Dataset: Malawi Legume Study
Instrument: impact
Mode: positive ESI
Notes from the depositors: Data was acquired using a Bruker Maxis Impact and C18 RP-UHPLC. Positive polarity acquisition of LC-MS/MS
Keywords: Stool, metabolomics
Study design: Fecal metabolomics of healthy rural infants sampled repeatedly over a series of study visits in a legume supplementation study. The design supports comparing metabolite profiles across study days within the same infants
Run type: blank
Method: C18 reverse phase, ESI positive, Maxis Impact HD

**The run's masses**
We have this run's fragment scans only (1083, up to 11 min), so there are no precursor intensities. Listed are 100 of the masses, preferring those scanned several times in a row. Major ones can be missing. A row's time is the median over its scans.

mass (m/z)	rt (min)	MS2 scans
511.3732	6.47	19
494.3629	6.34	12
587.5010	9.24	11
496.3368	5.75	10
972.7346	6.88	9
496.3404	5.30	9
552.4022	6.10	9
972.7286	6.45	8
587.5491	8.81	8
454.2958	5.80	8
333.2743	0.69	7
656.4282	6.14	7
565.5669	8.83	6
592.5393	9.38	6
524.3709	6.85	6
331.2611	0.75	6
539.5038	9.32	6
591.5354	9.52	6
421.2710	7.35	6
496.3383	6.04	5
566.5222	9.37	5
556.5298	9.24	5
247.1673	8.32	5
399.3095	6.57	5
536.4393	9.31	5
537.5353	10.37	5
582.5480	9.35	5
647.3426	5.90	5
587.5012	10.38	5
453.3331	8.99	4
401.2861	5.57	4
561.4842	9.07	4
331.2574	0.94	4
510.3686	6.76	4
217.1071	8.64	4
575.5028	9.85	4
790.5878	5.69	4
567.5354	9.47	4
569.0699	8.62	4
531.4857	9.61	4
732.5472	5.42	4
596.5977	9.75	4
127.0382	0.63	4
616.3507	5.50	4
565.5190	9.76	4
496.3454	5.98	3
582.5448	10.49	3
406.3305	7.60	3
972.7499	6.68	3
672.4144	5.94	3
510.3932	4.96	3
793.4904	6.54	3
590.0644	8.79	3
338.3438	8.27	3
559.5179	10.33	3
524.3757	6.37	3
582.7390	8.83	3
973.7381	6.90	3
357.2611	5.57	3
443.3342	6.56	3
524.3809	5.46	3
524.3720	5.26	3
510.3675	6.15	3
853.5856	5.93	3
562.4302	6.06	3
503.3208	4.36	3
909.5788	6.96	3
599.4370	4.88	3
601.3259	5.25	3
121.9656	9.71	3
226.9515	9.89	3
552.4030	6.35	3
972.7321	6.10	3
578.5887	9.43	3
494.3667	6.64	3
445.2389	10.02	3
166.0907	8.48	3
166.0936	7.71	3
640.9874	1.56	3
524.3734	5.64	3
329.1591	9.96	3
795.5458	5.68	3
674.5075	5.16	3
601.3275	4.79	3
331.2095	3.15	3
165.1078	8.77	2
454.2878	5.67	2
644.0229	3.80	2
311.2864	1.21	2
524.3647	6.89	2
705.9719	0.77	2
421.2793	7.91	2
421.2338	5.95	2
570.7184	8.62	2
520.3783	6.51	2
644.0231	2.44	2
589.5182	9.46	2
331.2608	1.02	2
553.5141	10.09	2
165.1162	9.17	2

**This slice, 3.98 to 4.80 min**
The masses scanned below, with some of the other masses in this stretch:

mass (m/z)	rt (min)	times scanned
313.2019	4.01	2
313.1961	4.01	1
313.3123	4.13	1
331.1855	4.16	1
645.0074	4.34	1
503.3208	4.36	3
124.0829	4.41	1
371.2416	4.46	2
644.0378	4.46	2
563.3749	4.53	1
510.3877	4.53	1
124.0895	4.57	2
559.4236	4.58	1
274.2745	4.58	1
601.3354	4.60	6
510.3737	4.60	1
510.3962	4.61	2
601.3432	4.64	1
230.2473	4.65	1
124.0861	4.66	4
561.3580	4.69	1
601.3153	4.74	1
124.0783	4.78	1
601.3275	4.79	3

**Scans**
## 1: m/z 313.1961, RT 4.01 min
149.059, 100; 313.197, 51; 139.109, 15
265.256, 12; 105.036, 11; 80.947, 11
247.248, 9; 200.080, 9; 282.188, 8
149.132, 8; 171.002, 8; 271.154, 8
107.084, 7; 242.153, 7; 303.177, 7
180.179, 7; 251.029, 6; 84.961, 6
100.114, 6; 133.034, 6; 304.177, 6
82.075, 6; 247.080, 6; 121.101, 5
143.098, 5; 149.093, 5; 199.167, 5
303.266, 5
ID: By mass alone: 149.132 C11H17+, 121.101 C9H13+.

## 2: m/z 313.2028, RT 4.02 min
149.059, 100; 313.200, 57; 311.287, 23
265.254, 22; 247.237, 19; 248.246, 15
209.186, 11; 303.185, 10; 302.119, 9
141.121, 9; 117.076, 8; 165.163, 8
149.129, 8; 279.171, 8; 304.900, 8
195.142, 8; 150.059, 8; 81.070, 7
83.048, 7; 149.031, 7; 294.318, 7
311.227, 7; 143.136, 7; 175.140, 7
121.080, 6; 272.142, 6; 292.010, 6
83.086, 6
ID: Ion formula probably C17H29O5+. A better scan would help confirm this. Confidence 0.85.
Annotated peaks:
81.070 = C6H9+
83.048 = C5H7O+
83.086 = C6H11+
149.059 = C9H9O2+
165.163 = C12H21+ (C5H8O5 lost)
313.200 = precursor
Structure candidates for C17H28O5 [M+H]+, most likely first:
Arteether, CCOC1OC2OC3(C)CCC4C(C)CCC(C1C)C24OO3 (18%)
7-O-methylkoninginin D, CCCCCCC(O)C1CC(OC)C2=C(O1)C(O)CCC2=O (3%)
something else (79%)

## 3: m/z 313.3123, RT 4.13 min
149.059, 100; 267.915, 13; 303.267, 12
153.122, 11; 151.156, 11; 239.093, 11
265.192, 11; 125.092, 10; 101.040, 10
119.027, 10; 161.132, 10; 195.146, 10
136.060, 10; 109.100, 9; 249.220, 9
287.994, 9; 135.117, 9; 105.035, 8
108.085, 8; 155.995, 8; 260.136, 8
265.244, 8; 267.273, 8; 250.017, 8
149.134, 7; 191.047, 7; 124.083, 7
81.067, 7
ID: By mass alone: 101.040 C8H5+.

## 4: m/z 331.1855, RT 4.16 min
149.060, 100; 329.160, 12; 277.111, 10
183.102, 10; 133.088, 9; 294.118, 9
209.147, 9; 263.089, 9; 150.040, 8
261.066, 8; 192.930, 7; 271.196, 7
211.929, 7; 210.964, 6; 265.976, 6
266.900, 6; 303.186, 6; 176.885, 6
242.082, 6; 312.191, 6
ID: Ion formula probably C18H28NaO4+. A better scan would help confirm this. Confidence 0.55.
Annotated peaks:
149.060 = C9H9O2+ (C9H19NaO2 lost)
183.102 = C10H15O3+ (C8H13NaO lost)
Structure candidates for C18H28O4 [M+Na]+, most likely first:
2-(2-heptoxyethoxy)ethyl benzoate, CCCCCCCOCCOCCOC(=O)c1ccccc1 (31%)
something else (69%)

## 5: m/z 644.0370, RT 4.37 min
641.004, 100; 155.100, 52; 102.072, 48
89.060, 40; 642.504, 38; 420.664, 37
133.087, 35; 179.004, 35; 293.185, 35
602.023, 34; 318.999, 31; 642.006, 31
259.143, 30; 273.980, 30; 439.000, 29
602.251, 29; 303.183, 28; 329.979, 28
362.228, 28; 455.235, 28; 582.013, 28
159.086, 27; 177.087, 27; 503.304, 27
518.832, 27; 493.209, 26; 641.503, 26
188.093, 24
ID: Neutral losses: C2H2O to 602.023. By mass alone: 89.060 C4H9O2+.

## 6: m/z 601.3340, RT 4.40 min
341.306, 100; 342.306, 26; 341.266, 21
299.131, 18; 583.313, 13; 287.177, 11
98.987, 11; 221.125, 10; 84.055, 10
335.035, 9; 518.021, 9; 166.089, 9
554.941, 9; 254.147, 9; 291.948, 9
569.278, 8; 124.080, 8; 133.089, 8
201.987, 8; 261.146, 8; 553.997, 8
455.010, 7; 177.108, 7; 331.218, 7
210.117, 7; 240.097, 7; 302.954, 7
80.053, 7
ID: A weak lead: LPI 18:0, C27H53O12P, [M+H]+. Confidence 0.58.
Annotated peaks:
287.177 = C15H28O3P+
335.035 = C8H16O12P+
341.306 = C21H41O3+

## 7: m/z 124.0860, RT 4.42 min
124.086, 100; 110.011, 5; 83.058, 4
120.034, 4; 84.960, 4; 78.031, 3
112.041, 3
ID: Ion formula probably C6H10N3+. A better scan would help confirm this.

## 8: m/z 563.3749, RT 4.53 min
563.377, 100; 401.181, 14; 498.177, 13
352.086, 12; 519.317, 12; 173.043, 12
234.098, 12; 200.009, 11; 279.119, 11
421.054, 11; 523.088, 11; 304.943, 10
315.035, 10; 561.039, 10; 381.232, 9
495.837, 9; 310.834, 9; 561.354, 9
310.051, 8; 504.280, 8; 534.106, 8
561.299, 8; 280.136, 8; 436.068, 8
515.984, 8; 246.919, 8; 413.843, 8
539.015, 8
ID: The ion is C27H56NaO10+. Another ion of the same compound would help confirm this.

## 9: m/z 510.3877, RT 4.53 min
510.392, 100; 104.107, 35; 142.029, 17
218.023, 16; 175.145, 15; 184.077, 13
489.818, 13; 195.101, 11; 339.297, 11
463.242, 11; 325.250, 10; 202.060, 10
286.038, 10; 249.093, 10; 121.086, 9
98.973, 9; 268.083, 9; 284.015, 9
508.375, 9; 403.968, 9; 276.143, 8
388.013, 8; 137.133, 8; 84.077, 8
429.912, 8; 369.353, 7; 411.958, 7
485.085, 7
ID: By mass alone: 137.133 C10H17+, 121.086 C5H13O3+, 104.107 C5H14NO+.

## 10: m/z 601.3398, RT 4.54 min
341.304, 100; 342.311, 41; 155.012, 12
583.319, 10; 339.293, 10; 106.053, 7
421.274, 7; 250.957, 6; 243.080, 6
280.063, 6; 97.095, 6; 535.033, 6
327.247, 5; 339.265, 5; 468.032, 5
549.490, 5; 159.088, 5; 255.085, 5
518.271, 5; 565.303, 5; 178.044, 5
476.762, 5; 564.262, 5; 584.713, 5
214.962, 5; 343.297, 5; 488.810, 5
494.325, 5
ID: A weak lead: LPI 18:0, C27H53O12P, [M+H]+. A better scan would help confirm this. Confidence 0.57.
Annotated peaks:
243.080 = C18H11O+
250.957 = C6H4O9P+
255.085 = C12H15O6+
339.265 = C17H40O4P+
341.304 = C21H41O3+
343.297 = C24H39O+
421.274 = C21H42O6P+ (C6H12O6 lost)

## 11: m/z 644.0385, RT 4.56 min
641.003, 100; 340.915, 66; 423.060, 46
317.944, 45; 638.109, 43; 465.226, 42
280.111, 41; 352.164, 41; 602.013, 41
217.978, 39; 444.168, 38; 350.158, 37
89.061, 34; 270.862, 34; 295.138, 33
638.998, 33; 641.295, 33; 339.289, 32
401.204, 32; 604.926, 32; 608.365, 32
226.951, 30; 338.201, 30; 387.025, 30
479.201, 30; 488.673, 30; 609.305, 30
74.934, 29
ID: By mass alone: 89.061 C4H9O2+.

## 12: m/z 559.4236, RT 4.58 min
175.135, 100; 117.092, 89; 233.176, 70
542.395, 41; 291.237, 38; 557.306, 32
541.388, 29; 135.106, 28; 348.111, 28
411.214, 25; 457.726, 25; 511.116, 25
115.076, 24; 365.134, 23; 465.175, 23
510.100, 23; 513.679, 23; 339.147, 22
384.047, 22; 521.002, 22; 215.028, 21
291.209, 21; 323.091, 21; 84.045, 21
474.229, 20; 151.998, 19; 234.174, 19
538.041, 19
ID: Neutral losses: NH3 to 542.395. By mass alone: 115.076 C6H11O2+, 84.045 C4H6NO+. Candidate ion formulas, none certain: C32H55N4O4+, score 0.24.

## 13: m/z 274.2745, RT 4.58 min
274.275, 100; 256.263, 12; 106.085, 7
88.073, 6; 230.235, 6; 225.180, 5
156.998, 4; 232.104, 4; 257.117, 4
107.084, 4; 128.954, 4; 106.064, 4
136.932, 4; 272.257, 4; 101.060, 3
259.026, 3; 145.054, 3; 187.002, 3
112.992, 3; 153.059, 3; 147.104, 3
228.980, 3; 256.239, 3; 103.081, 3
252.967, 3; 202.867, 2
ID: The ion is C16H36NO2+.

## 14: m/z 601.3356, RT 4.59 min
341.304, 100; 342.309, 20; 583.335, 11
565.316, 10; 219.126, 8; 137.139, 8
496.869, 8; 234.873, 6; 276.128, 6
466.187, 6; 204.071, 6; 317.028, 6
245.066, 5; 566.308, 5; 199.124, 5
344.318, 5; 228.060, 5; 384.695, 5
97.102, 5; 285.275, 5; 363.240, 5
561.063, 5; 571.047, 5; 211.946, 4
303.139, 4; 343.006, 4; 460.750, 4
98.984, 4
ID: A weak lead: LPI 18:0, C27H53O12P, [M+H]+. Confidence 0.64.
Annotated peaks:
97.102 = C7H13+
98.984 = H4O4P+
245.066 = C10H13O7+
303.139 = C21H19O2+
341.304 = C21H41O3+
363.240 = C18H35O7+
565.316 = C27H50O10P+ (2 H2O lost)

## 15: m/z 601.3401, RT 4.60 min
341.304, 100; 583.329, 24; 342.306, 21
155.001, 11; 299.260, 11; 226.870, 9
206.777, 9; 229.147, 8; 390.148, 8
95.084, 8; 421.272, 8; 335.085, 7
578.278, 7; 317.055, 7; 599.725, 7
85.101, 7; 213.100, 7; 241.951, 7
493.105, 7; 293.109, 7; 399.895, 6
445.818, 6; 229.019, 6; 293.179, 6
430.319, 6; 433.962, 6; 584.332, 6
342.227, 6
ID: A weak lead: LPI 18:0, C27H53O12P, [M+H]+. A better scan would help confirm this. Confidence 0.59.
Annotated peaks:
85.101 = C6H13+
299.260 = C18H35O3+
341.304 = C21H41O3+
421.272 = C21H42O6P+ (C6H12O6 lost)
583.329 = C27H52O11P+ (H2O lost)

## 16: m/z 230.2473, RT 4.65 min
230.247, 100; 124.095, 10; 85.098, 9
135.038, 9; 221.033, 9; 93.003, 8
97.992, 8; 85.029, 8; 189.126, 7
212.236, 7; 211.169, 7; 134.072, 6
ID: The ion is C14H32NO+. A better scan would help confirm this.

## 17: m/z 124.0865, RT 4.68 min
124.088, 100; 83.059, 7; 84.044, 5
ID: The ion is C6H10N3+. Confidence 0.94. Likely class: Diazines. A better scan would help confirm this.
Annotated peaks:
83.059 = C4H7N2+ (C2H3N lost)
124.088 = precursor

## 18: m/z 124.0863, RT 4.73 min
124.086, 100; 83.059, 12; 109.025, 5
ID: The ion is C6H10N3+. A better scan would help confirm this.

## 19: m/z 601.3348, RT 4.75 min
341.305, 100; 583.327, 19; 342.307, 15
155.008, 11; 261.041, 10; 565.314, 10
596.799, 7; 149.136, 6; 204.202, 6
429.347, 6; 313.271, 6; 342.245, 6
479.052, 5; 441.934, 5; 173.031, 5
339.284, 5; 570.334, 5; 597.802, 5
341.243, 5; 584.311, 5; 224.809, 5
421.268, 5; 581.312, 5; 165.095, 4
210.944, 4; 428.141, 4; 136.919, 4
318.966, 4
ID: Likely the lipid LPI 18:0 (C27H53O12P, [M+H]+). Confidence 0.75.
Annotated peaks:
261.041 = C13H9O6+
341.243 = C16H38O5P+
341.305 = C21H41O3+
565.314 = C27H50O10P+ (2 H2O lost)
583.327 = C27H52O11P+ (H2O lost)

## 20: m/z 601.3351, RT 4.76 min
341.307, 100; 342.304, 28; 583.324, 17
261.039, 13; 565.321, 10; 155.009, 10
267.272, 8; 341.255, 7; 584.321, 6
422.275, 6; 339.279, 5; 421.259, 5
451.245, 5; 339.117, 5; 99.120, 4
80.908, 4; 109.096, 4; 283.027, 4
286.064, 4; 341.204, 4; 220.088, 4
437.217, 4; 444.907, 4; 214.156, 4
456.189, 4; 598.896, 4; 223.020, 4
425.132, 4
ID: A weak lead: LPI 18:0, C27H53O12P, [M+H]+. Confidence 0.52.
Annotated peaks:
155.009 = C3H8O5P+
261.039 = C13H9O6+
341.307 = C21H41O3+
421.259 = C24H37O6+
451.245 = C21H40O8P+ (C6H14O4 lost)
583.324 = C27H52O11P+ (H2O lost)

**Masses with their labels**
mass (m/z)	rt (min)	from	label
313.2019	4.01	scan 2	tentatively C17H29O5+
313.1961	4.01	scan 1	not assigned
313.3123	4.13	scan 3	not assigned
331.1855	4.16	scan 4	tentatively C18H28NaO4+
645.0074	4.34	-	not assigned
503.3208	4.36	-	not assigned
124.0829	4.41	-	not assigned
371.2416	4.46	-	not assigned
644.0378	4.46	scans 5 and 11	not assigned
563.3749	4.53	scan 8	probably C27H56NaO10+
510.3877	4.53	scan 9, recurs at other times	not assigned (perhaps background, or a peak's tail)
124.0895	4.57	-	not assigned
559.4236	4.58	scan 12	not assigned
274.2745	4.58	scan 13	probably C16H36NO2+
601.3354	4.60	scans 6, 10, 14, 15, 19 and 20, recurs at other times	likely LPI 18:0, C27H53O12P [M+H]+ (perhaps background, or a peak's tail)
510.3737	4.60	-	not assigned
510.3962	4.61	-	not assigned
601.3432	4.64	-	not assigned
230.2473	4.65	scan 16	probably C14H32NO+
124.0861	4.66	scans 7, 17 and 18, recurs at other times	tentatively C6H10N3+ (perhaps background, or a peak's tail)
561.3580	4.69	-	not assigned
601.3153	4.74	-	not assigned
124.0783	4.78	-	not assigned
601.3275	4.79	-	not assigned